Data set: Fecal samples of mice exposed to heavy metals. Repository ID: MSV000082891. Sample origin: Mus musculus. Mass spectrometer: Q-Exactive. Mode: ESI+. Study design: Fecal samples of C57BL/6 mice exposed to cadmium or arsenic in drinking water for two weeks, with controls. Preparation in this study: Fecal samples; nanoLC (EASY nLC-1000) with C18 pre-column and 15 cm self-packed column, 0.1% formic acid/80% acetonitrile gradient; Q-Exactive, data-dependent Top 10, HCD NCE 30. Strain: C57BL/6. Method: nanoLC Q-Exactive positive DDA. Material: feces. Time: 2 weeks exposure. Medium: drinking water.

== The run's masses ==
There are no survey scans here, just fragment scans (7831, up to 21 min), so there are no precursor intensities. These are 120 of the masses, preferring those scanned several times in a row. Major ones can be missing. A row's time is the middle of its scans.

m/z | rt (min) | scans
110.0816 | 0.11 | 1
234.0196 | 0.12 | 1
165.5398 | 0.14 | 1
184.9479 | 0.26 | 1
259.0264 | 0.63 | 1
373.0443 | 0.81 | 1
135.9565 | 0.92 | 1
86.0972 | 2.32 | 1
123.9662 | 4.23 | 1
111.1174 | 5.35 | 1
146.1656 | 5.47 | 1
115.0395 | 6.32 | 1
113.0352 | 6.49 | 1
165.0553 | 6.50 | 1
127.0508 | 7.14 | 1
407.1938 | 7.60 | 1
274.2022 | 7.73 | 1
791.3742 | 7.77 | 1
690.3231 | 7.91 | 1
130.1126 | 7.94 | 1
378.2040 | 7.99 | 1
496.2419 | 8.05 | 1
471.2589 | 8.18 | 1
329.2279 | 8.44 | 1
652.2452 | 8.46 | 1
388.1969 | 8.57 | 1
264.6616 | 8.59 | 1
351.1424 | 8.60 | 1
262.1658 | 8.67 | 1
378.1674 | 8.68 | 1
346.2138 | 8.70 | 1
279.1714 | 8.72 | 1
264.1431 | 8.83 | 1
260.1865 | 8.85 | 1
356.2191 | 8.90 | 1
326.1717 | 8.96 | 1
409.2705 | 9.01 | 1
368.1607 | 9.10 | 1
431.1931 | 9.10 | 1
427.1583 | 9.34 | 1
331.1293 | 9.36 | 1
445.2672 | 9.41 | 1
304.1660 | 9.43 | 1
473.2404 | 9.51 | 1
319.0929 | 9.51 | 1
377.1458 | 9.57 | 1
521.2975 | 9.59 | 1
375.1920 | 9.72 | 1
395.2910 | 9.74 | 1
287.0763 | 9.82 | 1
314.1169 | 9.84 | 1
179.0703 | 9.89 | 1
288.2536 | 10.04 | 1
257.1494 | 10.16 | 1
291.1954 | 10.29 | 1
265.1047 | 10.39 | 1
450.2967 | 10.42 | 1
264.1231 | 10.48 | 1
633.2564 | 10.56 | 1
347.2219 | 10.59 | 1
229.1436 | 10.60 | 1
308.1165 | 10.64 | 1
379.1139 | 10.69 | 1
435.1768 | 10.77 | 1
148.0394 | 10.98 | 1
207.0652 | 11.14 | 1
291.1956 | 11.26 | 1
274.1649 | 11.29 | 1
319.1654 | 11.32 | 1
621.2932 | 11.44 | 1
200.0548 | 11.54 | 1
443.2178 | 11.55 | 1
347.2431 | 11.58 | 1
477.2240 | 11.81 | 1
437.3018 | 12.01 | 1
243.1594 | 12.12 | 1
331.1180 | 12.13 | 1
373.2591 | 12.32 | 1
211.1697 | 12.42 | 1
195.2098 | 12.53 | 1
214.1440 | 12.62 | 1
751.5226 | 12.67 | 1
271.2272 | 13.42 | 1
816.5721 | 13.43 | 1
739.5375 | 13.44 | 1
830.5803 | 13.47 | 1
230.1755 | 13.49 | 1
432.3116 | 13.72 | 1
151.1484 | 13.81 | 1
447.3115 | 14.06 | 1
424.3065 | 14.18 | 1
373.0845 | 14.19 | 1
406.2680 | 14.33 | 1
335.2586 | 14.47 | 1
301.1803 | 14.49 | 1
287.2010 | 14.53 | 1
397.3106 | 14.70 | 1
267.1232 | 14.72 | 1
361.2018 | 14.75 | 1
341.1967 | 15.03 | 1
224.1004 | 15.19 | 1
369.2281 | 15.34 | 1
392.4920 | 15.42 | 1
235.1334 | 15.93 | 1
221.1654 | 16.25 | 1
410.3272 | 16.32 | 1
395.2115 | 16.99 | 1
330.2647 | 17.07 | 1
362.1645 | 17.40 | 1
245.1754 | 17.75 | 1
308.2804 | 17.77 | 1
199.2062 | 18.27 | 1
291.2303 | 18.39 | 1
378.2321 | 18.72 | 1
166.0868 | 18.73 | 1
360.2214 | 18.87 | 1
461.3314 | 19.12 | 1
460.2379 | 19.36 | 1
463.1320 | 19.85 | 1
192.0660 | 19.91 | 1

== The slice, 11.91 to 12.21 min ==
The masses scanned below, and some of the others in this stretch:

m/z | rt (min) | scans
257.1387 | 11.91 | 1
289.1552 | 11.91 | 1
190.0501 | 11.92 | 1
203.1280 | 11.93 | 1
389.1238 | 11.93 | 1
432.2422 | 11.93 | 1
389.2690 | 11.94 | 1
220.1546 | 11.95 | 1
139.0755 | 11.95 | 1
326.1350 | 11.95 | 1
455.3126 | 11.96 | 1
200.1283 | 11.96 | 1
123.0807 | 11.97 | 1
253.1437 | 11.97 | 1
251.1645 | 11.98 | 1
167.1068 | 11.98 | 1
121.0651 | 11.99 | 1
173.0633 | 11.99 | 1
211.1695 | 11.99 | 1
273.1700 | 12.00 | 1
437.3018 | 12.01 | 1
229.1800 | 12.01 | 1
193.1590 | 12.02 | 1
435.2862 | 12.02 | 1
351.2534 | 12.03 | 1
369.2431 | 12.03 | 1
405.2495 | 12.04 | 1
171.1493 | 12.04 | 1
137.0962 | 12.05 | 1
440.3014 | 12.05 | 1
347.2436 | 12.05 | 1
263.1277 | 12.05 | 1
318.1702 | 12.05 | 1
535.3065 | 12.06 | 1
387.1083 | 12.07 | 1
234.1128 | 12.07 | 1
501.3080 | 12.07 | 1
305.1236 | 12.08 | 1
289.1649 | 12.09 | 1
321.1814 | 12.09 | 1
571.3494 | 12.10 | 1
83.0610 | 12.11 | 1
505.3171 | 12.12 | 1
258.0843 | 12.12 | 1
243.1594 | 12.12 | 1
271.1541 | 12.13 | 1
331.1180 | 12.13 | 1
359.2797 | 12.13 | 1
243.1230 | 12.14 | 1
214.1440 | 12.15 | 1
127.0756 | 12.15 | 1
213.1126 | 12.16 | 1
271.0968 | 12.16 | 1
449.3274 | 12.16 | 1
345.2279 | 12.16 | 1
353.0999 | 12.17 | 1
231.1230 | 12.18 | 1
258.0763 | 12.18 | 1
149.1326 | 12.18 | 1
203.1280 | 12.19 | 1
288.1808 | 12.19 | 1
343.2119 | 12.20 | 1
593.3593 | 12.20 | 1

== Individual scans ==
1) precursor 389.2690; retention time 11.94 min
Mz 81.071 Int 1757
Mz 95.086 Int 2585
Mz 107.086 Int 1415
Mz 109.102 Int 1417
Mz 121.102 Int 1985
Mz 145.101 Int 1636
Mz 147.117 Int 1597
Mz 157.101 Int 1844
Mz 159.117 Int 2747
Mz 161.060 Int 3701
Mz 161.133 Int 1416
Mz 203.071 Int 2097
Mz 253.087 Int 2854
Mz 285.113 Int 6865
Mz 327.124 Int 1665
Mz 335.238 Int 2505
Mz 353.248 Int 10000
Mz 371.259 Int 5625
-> Ion formula C24H37O4+; adduct and structure open. Likely class: Steroids and steroid derivatives.
Peak formulas, by exact mass: 81.071 C6H9+; 95.086 C7H11+; 107.086 C8H11+; 109.102 C8H13+; 121.102 C9H13+; 145.101 C11H13+; 147.117 C11H15+; 157.101 C12H13+; 159.117 C12H15+; 161.060 C10H9O2+; 161.133 C12H17+; 203.071 C12H11O3+ (C12H26O lost); 335.238 C24H31O+ (3 H2O lost); 353.248 C24H33O2+ (2 H2O lost); 371.259 C24H35O3+ (H2O lost)

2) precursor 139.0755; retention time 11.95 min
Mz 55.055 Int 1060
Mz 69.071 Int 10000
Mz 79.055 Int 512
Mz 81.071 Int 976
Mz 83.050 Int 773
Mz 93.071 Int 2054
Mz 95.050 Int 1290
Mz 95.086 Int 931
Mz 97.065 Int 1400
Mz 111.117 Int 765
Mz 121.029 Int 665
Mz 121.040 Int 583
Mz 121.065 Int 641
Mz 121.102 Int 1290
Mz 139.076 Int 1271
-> Ion formula C8H11O2+; adduct and structure open.
Peak formulas, by exact mass: 55.055 C4H7+ (C4H4O2 lost); 69.071 C5H9+ (C3H2O2 lost); 79.055 C6H7+ (C2H4O2 lost); 81.071 C6H9+ (C2H2O2 lost); 83.050 C5H7O+ (C3H4O lost); 93.071 C7H9+ (CH2O2 lost); 95.050 C6H7O+ (C2H4O lost); 95.086 C7H11+ (CO2 lost); 97.065 C6H9O+ (C2H2O lost); 121.065 C8H9O+ (H2O lost); 139.076 C8H11O2+ precursor

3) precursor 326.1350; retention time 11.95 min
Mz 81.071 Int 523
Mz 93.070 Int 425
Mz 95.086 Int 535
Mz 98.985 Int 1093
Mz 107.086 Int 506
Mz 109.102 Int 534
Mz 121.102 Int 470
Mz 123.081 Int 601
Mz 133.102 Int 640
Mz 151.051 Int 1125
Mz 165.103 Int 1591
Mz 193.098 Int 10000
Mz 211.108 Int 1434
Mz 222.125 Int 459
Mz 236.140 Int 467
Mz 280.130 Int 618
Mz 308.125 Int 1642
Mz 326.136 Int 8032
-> Ion C14H20N3O6+, likely [M+H]+ of C14H19N3O6; structure open. Likely class: Carboxylic acids and derivatives.
Peak formulas, by exact mass: 81.071 C6H9+; 93.070 C7H9+; 95.086 C7H11+; 107.086 C8H11+; 109.102 C8H13+; 121.102 C9H13+; 123.081 C8H11O+; 133.102 C10H13+ (C4H7N3O6 lost); 151.051 C7H7N2O2+ (C7H13NO4 lost); 165.103 C9H13N2O+ (C5H7NO5 lost); 193.098 C10H13N2O2+ (C4H7NO4 lost); 211.108 C10H15N2O3+ (C4H5NO3 lost); 222.125 C11H16N3O2+ (C3H4O4 lost); 236.140 C12H18N3O2+ (C2H2O4 lost); 280.130 C13H18N3O4+ (CH2O2 lost); 308.125 C14H18N3O5+ (H2O lost); 326.136 C14H20N3O6+ precursor

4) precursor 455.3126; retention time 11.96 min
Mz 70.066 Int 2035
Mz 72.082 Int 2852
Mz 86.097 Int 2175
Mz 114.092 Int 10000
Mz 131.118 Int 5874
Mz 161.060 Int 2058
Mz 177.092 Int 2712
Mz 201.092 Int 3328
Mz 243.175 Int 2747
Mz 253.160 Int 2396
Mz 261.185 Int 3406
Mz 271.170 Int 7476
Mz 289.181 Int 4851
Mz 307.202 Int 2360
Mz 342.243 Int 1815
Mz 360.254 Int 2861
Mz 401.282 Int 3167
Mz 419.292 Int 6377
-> Ion C24H43N2O6+, likely [M+H]+ of C24H42N2O6; structure open.
Peak formulas, by exact mass: 70.066 C4H8N+; 72.082 C4H10N+; 86.097 C5H12N+; 114.092 C6H12NO+; 131.118 C6H15N2O+; 161.060 C10H9O2+; 177.092 C11H13O2+; 201.092 C13H13O2+; 243.175 C17H23O+; 261.185 C17H25O2+ (C7H18N2O4 lost); 307.202 C17H27N2O3+ (C7H16O3 lost); 342.243 C22H32NO2+; 360.254 C22H34NO3+; 401.282 C24H37N2O3+ (3 H2O lost); 419.292 C24H39N2O4+ (2 H2O lost)

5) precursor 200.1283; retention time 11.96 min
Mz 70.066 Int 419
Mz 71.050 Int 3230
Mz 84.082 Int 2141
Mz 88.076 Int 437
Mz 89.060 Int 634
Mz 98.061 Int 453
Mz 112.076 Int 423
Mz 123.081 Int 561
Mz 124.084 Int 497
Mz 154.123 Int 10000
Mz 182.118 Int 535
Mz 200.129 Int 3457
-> Ion formula C10H18NO3+; adduct and structure open.
Peak formulas, by exact mass: 70.066 C4H8N+ (C6H10O3 lost); 71.050 C4H7O+ (C6H11NO2 lost); 84.082 C5H10N+ (C5H8O3 lost); 88.076 C4H10NO+ (C6H8O2 lost); 89.060 C4H9O2+ (C6H9NO lost); 98.061 C5H8NO+ (C5H10O2 lost); 112.076 C6H10NO+ (C4H8O2 lost); 123.081 C8H11O+ (C2H7NO2 lost); 154.123 C9H16NO+ (CH2O2 lost); 182.118 C10H16NO2+ (H2O lost); 200.129 C10H18NO3+ precursor
Structure candidates for C10H17NO3 [M+H]+, most likely first: CC(C)CC1=NC(C)(C(C)O)OC1=O: 16%; other: 84%

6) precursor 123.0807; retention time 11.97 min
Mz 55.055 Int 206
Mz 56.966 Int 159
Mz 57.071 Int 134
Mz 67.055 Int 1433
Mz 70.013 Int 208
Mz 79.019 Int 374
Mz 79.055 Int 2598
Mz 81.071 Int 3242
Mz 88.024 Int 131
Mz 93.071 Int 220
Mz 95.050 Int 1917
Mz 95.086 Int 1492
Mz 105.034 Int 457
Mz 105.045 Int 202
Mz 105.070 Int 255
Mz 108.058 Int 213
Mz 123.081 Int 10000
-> Ion formula C8H11O+; adduct and structure open.
Peak formulas, by exact mass: 55.055 C4H7+ (C4H4O lost); 57.071 C4H9+ (C4H2O lost); 67.055 C5H7+ (C3H4O lost); 79.019 C5H3O+ (C3H8 lost); 79.055 C6H7+ (C2H4O lost); 81.071 C6H9+ (C2H2O lost); 93.071 C7H9+ (CH2O lost); 95.050 C6H7O+ (C2H4 lost); 95.086 C7H11+ (CO lost); 105.070 C8H9+ (H2O lost); 123.081 C8H11O+ precursor

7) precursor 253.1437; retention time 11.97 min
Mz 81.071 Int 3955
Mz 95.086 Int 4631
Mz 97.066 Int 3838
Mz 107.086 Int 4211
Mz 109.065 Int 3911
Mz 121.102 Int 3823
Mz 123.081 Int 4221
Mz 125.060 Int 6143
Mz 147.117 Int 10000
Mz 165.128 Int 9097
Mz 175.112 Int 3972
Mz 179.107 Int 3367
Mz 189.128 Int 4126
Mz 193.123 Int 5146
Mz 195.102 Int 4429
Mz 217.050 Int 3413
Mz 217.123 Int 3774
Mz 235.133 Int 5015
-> Ion formula C14H21O4+; adduct and structure open.
Peak formulas, by exact mass: 81.071 C6H9+ (C8H12O4 lost); 95.086 C7H11+ (C7H10O4 lost); 97.066 C6H9O+ (C8H12O3 lost); 107.086 C8H11+ (C6H10O4 lost); 109.065 C7H9O+ (C7H12O3 lost); 121.102 C9H13+ (C5H8O4 lost); 123.081 C8H11O+ (C6H10O3 lost); 125.060 C7H9O2+ (C7H12O2 lost); 147.117 C11H15+ (C3H6O4 lost); 165.128 C11H17O+ (C3H4O3 lost); 175.112 C12H15O+ (C2H6O3 lost); 179.107 C11H15O2+ (C3H6O2 lost); 189.128 C13H17O+ (CH2O2 + H2O lost); 193.123 C12H17O2+ (C2H4O2 lost); 195.102 C11H15O3+ (C3H6O lost); 217.123 C14H17O2+ (2 H2O lost)

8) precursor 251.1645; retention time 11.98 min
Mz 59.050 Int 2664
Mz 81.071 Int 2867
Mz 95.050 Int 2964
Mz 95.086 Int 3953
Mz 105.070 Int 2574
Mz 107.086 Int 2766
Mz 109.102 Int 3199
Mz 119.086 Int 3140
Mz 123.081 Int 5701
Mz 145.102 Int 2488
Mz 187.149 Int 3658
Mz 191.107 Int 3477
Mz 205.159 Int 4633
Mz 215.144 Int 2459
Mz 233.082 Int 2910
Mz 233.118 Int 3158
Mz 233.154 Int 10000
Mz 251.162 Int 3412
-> Ion C15H23O3+, likely [M+H]+ of C15H22O3; structure open.
Peak formulas, by exact mass: 59.050 C3H7O+ (C12H16O2 lost); 81.071 C6H9+ (C9H14O3 lost); 95.050 C6H7O+ (C9H16O2 lost); 95.086 C7H11+ (C8H12O3 lost); 105.070 C8H9+ (C7H14O3 lost); 107.086 C8H11+ (C7H12O3 lost); 109.102 C8H13+ (C7H10O3 lost); 119.086 C9H11+ (C6H12O3 lost); 123.081 C8H11O+ (C7H12O2 lost); 145.102 C11H13+ (C4H10O3 lost); 187.149 C14H19+ (CH2O2 + H2O lost); 191.107 C12H15O2+ (C3H8O lost); 205.159 C14H21O+ (CH2O2 lost); 215.144 C15H19O+ (2 H2O lost); 233.154 C15H21O2+ (H2O lost)

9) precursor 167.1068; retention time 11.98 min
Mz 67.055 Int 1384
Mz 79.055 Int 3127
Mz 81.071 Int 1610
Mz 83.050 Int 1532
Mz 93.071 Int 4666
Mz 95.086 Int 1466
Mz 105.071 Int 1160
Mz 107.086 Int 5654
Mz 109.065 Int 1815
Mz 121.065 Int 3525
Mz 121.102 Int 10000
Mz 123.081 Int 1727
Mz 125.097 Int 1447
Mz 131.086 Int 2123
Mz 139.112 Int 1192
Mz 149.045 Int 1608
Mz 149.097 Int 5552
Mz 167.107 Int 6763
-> Ion formula C10H15O2+; adduct and structure open.
Peak formulas, by exact mass: 67.055 C5H7+ (C5H8O2 lost); 79.055 C6H7+ (C4H8O2 lost); 81.071 C6H9+ (C4H6O2 lost); 83.050 C5H7O+ (C5H8O lost); 93.071 C7H9+ (C3H6O2 lost); 95.086 C7H11+ (C3H4O2 lost); 105.071 C8H9+ (C2H6O2 lost); 107.086 C8H11+ (C2H4O2 lost); 109.065 C7H9O+ (C3H6O lost); 121.065 C8H9O+ (C2H6O lost); 121.102 C9H13+ (CH2O2 lost); 123.081 C8H11O+ (C2H4O lost); 125.097 C8H13O+ (C2H2O lost); 131.086 C10H11+ (2 H2O lost); 139.112 C9H15O+ (CO lost); 149.097 C10H13O+ (H2O lost); 167.107 C10H15O2+ precursor

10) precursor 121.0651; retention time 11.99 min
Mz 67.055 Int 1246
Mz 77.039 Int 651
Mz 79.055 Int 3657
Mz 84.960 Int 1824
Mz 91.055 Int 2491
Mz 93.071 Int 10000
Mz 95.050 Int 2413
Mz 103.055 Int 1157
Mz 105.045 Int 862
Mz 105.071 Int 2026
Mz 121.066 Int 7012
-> Ion formula C8H9O+; adduct and structure open.
Peak formulas, by exact mass: 67.055 C5H7+ (C3H2O lost); 77.039 C6H5+ (C2H4O lost); 79.055 C6H7+ (C2H2O lost); 91.055 C7H7+ (CH2O lost); 93.071 C7H9+ (CO lost); 95.050 C6H7O+ (C2H2 lost); 103.055 C8H7+ (H2O lost); 121.066 C8H9O+ precursor

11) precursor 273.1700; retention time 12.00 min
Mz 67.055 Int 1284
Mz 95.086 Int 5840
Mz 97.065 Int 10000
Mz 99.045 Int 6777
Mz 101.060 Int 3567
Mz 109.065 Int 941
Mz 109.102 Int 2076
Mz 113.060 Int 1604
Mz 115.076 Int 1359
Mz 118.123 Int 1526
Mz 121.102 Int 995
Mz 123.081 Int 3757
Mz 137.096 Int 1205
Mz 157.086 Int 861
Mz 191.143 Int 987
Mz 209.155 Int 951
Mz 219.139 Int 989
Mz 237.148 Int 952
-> Ion formula C14H25O5+; adduct and structure open.
Peak formulas, by exact mass: 67.055 C5H7+; 95.086 C7H11+ (C7H14O5 lost); 97.065 C6H9O+ (C8H16O4 lost); 99.045 C5H7O2+ (C9H18O3 lost); 101.060 C5H9O2+ (C9H16O3 lost); 109.065 C7H9O+ (C7H16O4 lost); 109.102 C8H13+ (C6H12O5 lost); 113.060 C6H9O2+ (C8H16O3 lost); 115.076 C6H11O2+ (C8H14O3 lost); 121.102 C9H13+ (C5H12O5 lost); 123.081 C8H11O+ (C6H14O4 lost); 137.096 C9H13O+ (C5H12O4 lost); 157.086 C8H13O3+ (C6H12O2 lost); 191.143 C13H19O+; 209.155 C13H21O2+ (CH2O2 + H2O lost); 219.139 C14H19O2+ (3 H2O lost)

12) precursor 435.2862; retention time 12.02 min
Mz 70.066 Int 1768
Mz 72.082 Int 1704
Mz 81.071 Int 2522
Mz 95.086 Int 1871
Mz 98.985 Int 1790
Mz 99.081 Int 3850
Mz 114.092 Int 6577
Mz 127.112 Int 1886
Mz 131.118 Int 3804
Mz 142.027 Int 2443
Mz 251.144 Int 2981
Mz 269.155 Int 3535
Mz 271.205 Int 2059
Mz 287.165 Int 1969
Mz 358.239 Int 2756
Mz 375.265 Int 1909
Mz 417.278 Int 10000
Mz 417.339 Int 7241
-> Tentative composition C24H39N2O5+.
Peak formulas, by exact mass: 70.066 C4H8N+; 72.082 C4H10N+; 81.071 C6H9+; 95.086 C7H11+; 99.081 C6H11O+; 114.092 C6H12NO+; 127.112 C8H15O+; 131.118 C6H15N2O+; 142.027 C6H6O4+•; 287.165 C18H23O3+ (C6H16N2O2 lost); 358.239 C22H32NO3+ (C2H7NO2 lost); 375.265 C22H35N2O3+ (C2H4O2 lost); 417.278 C24H37N2O4+ (H2O lost)

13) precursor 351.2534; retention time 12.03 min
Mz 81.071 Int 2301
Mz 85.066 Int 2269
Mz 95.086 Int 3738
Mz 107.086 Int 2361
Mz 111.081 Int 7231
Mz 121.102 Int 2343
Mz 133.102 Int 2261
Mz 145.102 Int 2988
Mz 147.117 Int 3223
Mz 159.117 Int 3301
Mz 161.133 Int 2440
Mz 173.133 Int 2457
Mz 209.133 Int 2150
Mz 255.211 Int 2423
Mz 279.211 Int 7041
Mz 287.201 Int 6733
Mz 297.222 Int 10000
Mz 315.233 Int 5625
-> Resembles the [M+H]+ spectrum of Alfaxalone (CC(=O)C1CCC2C3CCC4CC(O)CCC4(C)C3C(=O)CC12C, m/z 333.2424); the precursor differs by +H2O. Ion formula C21H35O4+. The formula is firmer than the structure.
Peak formulas, by exact mass: 81.071 C6H9+; 85.066 C5H9O+; 95.086 C7H11+; 107.086 C8H11+; 111.081 C7H11O+; 121.102 C9H13+; 133.102 C10H13+; 145.102 C11H13+; 147.117 C11H15+; 159.117 C12H15+ (C9H20O4 lost); 173.133 C13H17+ (C8H18O4 lost); 255.211 C19H27+; 279.211 C21H27+; 297.222 C21H29O+ (3 H2O lost); 315.233 C21H31O2+ (2 H2O lost)

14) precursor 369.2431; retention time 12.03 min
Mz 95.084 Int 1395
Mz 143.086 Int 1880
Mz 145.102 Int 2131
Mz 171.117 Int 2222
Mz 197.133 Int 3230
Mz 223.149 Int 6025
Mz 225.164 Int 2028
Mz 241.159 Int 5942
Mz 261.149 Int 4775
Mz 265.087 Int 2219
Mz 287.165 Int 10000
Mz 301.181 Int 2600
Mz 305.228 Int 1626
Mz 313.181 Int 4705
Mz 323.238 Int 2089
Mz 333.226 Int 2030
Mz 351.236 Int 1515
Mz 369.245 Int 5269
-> Ion formula C24H33O3+; adduct and structure open. Likely class: Steroids and steroid derivatives.
Peak formulas, by exact mass: 143.086 C11H11+; 145.102 C11H13+; 171.117 C13H15+ (C11H18O3 lost); 197.133 C15H17+ (C9H16O3 lost); 223.149 C17H19+ (C7H14O3 lost); 225.164 C17H21+ (C7H12O3 lost); 241.159 C17H21O+ (C7H12O2 lost); 261.149 C16H21O3+ (C8H12 lost); 287.165 C18H23O3+ (C6H10 lost); 301.181 C19H25O3+ (C5H8 lost); 305.228 C23H29+ (CH2O2 + H2O lost); 313.181 C20H25O3+ (C4H8 lost); 323.238 C23H31O+ (CH2O2 lost); 369.245 C24H33O3+ precursor

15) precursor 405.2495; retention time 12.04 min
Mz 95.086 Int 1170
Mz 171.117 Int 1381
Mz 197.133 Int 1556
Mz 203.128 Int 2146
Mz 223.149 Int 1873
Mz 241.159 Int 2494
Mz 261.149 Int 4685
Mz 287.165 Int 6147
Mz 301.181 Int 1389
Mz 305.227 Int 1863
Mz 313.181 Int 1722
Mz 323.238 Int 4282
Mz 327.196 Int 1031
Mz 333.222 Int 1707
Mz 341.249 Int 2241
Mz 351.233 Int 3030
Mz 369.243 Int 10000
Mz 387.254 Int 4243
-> Ion formula C20H37O8+; adduct and structure open. A better scan would help confirm this. Some main peaks are unassigned, so the spectrum may be mixed.

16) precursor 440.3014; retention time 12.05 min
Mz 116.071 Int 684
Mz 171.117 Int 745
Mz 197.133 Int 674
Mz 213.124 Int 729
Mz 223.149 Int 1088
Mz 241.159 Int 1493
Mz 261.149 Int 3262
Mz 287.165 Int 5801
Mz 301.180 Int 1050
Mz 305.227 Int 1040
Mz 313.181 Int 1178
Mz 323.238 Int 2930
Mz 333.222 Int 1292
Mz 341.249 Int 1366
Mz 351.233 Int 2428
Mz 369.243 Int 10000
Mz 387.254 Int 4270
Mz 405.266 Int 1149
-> Ion C24H42NO6+, likely [M+NH4]+ of C24H38O6; structure open. Likely class: Steroids and steroid derivatives.
Peak formulas, by exact mass: 171.117 C13H15+; 197.133 C15H17+; 223.149 C17H19+; 241.159 C17H21O+; 305.227 C23H29+; 323.238 C23H31O+; 341.249 C23H33O2+; 351.233 C24H31O2+; 369.243 C24H33O3+; 387.254 C24H35O4+ (2 H2O + NH3 lost); 405.266 C24H37O5+ (H2O + NH3 lost)
Structure candidates for C24H38O6 [M+NH4]+, most likely first: CC(CCC(=O)O)C1CCC2C3C(O)CC4CC(O)CCC4(C)C3C(=O)C(O)C12C: 15%; CC(CCC(=O)O)C1CCC2C3C(=O)C(O)C4CC(O)CCC4(C)C3CC(O)C12C: 11%; CC(CCC(=O)O)C1CCC2C3C(O)CC4CC(O)CCC4(C)C3(O)CC(=O)C12C: 4%; other: 70%

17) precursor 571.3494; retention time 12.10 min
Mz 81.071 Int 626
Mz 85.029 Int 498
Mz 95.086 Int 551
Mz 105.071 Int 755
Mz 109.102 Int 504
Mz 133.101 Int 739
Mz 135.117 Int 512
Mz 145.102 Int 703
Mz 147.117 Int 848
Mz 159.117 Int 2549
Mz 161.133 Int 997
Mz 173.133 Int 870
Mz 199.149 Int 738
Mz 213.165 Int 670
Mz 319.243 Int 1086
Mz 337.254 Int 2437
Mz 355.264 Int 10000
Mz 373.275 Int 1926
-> Ion C30H51O10+, likely [M+H]+ of C30H50O10; structure open. Some main peaks are unassigned, so the spectrum may be mixed.

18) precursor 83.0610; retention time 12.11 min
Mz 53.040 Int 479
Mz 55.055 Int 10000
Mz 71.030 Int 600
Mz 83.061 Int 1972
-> Ion C4H7N2+, likely [M+H]+ of C4H6N2; structure open.

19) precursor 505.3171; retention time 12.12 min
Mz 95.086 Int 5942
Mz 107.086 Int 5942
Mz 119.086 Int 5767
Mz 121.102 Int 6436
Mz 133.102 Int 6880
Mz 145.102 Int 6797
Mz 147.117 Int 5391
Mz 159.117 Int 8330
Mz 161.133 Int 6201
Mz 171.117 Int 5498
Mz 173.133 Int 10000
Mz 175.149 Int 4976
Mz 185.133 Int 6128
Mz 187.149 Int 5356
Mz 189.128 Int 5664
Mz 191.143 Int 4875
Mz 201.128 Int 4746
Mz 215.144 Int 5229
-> Ion C29H45O7+, likely [M+H]+ of C29H44O7; structure open.
Peak formulas, by exact mass: 95.086 C7H11+; 107.086 C8H11+; 119.086 C9H11+; 121.102 C9H13+; 133.102 C10H13+; 145.102 C11H13+; 147.117 C11H15+; 159.117 C12H15+; 161.133 C12H17+; 171.117 C13H15+; 173.133 C13H17+; 175.149 C13H19+; 185.133 C14H17+; 187.149 C14H19+; 189.128 C13H17O+; 191.143 C13H19O+; 201.128 C14H17O+; 215.144 C15H19O+

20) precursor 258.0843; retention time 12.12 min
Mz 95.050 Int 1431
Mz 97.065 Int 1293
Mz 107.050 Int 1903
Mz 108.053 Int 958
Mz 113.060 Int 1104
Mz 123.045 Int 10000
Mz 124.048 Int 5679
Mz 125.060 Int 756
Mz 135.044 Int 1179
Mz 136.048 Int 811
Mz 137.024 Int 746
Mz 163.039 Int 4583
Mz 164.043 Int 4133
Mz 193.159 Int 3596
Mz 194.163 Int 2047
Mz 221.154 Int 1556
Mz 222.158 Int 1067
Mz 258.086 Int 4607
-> Fragments with one fitting formula: 113.060 C6H9O2+, 107.050 C7H7O+, 97.065 C6H9O+, 95.050 C6H7O+. No formula scored well. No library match.

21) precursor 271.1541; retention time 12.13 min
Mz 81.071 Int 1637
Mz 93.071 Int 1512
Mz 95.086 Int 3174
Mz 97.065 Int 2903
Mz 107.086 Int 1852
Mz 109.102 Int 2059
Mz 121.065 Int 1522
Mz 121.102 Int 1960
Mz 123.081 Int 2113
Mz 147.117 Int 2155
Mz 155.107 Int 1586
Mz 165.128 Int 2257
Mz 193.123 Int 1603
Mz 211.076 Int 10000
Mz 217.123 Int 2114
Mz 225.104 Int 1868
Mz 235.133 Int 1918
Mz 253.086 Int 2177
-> Ion C14H23O5+, likely [M+H]+ of C14H22O5; structure open. A better scan would help confirm this.
Peak formulas, by exact mass: 81.071 C6H9+ (C8H14O5 lost); 93.071 C7H9+ (C7H14O5 lost); 95.086 C7H11+ (C7H12O5 lost); 97.065 C6H9O+ (C8H14O4 lost); 107.086 C8H11+ (C6H12O5 lost); 109.102 C8H13+ (C6H10O5 lost); 121.065 C8H9O+ (C6H14O4 lost); 121.102 C9H13+ (C5H10O5 lost); 123.081 C8H11O+ (C6H12O4 lost); 147.117 C11H15+ (C3H8O5 lost); 155.107 C9H15O2+ (C5H8O3 lost); 165.128 C11H17O+ (C3H6O4 lost); 193.123 C12H17O2+ (C2H6O3 lost); 217.123 C14H17O2+ (3 H2O lost); 235.133 C14H19O3+ (2 H2O lost)

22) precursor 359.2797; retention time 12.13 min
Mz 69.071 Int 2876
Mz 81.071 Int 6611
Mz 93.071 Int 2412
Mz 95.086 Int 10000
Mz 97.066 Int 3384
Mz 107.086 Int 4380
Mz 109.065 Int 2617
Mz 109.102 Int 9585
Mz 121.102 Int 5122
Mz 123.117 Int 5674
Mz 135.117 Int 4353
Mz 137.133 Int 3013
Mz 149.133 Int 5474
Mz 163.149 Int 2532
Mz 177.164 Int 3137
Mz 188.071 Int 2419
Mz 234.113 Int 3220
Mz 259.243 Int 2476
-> Fragments with one fitting formula: 149.133 C11H17+, 137.133 C10H17+, 135.117 C10H15+, 123.117 C9H15+, 121.102 C9H13+, 109.102 C8H13+, 109.065 C7H9O+, 107.086 C8H11+, 97.066 C6H9O+, 95.086 C7H11+, 93.071 C7H9+, 81.071 C6H9+, 69.071 C5H9+. No formula scored well. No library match.

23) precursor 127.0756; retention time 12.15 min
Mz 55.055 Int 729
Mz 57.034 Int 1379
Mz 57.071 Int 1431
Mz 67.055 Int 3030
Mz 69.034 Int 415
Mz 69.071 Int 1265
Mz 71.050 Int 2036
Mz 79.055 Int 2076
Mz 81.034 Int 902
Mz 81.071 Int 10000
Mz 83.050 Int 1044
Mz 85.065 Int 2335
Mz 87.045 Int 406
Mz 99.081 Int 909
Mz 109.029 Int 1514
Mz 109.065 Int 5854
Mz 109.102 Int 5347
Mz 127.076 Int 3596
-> Ion C7H11O2+, likely [M+H]+ of C7H10O2; structure open.
Peak formulas, by exact mass: 55.055 C4H7+ (C3H4O2 lost); 57.034 C3H5O+ (C4H6O lost); 57.071 C4H9+ (C3H2O2 lost); 67.055 C5H7+ (C2H4O2 lost); 69.034 C4H5O+ (C3H6O lost); 69.071 C5H9+ (C2H2O2 lost); 71.050 C4H7O+ (C3H4O lost); 79.055 C6H7+ (CH4O2 lost); 81.034 C5H5O+ (C2H6O lost); 81.071 C6H9+ (CH2O2 lost); 83.050 C5H7O+ (C2H4O lost); 85.065 C5H9O+ (C2H2O lost); 87.045 C4H7O2+ (C3H4 lost); 99.081 C6H11O+ (CO lost); 109.065 C7H9O+ (H2O lost); 127.076 C7H11O2+ precursor

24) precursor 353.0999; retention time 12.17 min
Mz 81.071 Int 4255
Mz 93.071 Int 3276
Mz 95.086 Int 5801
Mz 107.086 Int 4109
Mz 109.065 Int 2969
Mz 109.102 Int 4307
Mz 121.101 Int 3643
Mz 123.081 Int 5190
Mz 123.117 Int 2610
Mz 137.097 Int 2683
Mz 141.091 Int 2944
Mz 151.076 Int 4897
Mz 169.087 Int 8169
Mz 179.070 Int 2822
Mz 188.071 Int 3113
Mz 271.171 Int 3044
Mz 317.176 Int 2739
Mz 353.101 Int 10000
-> Fragments with one fitting formula: 123.117 C9H15+, 121.101 C9H13+, 109.102 C8H13+, 109.065 C7H9O+, 107.086 C8H11+, 95.086 C7H11+, 93.071 C7H9+, 81.071 C6H9+. Ranked ion formulas (unconfirmed): C16H21N2O3S2+ 0.28; C18H18NaO6+ 0.10. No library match.

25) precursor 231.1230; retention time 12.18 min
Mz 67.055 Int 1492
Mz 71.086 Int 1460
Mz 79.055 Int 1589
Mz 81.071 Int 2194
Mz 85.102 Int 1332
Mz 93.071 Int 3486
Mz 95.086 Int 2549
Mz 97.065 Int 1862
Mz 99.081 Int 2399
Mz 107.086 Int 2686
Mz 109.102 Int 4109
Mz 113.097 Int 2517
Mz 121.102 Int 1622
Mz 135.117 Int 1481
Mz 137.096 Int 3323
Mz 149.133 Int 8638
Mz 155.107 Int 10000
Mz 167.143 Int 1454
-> Tentative composition C11H19O5+.
Peak formulas, by exact mass: 67.055 C5H7+ (C6H12O5 lost); 71.086 C5H11+ (C6H8O5 lost); 79.055 C6H7+ (C5H12O5 lost); 81.071 C6H9+ (C5H10O5 lost); 85.102 C6H13+ (C5H6O5 lost); 93.071 C7H9+ (C4H10O5 lost); 95.086 C7H11+ (C4H8O5 lost); 97.065 C6H9O+ (C5H10O4 lost); 99.081 C6H11O+ (C5H8O4 lost); 107.086 C8H11+ (C3H8O5 lost); 109.102 C8H13+ (C3H6O5 lost); 113.097 C7H13O+ (C4H6O4 lost); 121.102 C9H13+ (C2H6O5 lost); 135.117 C10H15+ (CH4O5 lost); 137.096 C9H13O+ (C2H6O4 lost); 155.107 C9H15O2+ (C2H4O3 lost)

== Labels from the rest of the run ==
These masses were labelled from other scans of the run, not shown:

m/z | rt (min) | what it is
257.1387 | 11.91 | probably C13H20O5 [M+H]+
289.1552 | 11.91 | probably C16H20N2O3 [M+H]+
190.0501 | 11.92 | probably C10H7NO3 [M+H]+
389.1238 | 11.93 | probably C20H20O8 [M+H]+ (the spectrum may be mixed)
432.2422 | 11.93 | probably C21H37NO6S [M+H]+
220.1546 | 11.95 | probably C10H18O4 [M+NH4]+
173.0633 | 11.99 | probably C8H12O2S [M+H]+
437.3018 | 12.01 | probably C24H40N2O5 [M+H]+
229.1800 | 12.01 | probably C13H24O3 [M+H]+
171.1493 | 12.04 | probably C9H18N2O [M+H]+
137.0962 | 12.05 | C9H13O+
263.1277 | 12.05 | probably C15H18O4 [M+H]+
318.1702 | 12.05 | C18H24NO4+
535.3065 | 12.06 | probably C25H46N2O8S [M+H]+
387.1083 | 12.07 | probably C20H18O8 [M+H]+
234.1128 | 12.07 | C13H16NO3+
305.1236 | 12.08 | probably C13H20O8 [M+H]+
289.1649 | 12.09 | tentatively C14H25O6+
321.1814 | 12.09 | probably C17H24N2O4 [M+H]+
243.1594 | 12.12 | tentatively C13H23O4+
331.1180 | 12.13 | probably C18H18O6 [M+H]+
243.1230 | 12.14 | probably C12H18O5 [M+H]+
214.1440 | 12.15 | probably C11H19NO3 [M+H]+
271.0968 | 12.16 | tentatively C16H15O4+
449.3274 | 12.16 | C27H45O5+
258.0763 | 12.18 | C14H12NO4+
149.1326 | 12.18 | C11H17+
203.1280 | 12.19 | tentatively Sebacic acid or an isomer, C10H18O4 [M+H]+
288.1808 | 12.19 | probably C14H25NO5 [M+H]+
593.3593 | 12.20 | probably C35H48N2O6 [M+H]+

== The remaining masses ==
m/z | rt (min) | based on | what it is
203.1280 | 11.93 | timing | probably [M+H]+ of the molecule that gives 220.1546 (C10H18O4)
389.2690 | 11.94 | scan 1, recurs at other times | C24H37O4+ (perhaps background, or a peak's tail)
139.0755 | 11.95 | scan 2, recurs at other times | C8H11O2+ (perhaps background, or a peak's tail)
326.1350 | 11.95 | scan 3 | probably C14H19N3O6 [M+H]+
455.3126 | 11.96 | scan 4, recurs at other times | probably C24H42N2O6 [M+H]+ (perhaps background, or a peak's tail)
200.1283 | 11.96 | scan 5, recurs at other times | C10H18NO3+ (perhaps background, or a peak's tail)
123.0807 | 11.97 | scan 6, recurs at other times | C8H11O+ (perhaps background, or a peak's tail)
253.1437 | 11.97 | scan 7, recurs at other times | C14H21O4+ (perhaps background, or a peak's tail)
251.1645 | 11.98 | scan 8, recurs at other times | probably C15H22O3 [M+H]+ (perhaps background, or a peak's tail)
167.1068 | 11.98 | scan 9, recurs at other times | C10H15O2+ (perhaps background, or a peak's tail)
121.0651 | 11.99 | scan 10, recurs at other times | C8H9O+ (perhaps background, or a peak's tail)
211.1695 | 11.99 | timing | probably [M+H-H2O]+ of the molecule that gives 229.1800 (C13H24O3)
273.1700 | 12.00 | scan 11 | C14H25O5+
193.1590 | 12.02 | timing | probably [M+H-2H2O]+ of the molecule that gives 229.1800 (C13H24O3)
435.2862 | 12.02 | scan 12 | tentatively C24H39N2O5+
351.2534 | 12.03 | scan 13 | C21H35O4+
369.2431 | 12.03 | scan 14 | C24H33O3+
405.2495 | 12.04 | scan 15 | probably C20H37O8+ (the spectrum may be mixed)
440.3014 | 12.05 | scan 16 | probably C24H38O6 [M+NH4]+
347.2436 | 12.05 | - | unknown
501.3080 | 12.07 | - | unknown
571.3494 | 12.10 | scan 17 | probably C30H50O10 [M+H]+ (the spectrum may be mixed)
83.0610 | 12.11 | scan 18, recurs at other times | probably C4H6N2 [M+H]+ (perhaps background, or a peak's tail)
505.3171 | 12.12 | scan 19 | probably C29H44O7 [M+H]+
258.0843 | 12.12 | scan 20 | unknown
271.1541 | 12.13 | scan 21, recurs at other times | probably C14H22O5 [M+H]+ (perhaps background, or a peak's tail)
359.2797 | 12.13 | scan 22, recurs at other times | unknown (perhaps background, or a peak's tail)
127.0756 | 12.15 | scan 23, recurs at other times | probably C7H10O2 [M+H]+ (perhaps background, or a peak's tail)
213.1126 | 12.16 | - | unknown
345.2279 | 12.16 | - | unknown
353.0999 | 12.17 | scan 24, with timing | probably [M+Na]+ of the molecule that gives 331.1180 (C18H18O6)
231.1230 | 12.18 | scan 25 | tentatively C11H19O5+
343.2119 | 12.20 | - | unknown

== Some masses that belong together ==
- At 11.95 min, 2 masses probably come from one molecule, C10H18O4: 220.1546 [M+NH4]+ and 203.1280 [M+H]+.
- At 12.01 min, 3 masses probably come from one molecule, C13H24O3: 229.1800 [M+H]+, 211.1695 [M+H-H2O]+ and 193.1590 [M+H-2H2O]+.
- At 12.13 min, 2 masses probably come from one molecule, C18H18O6: 331.1180 [M+H]+ and 353.0999 [M+Na]+.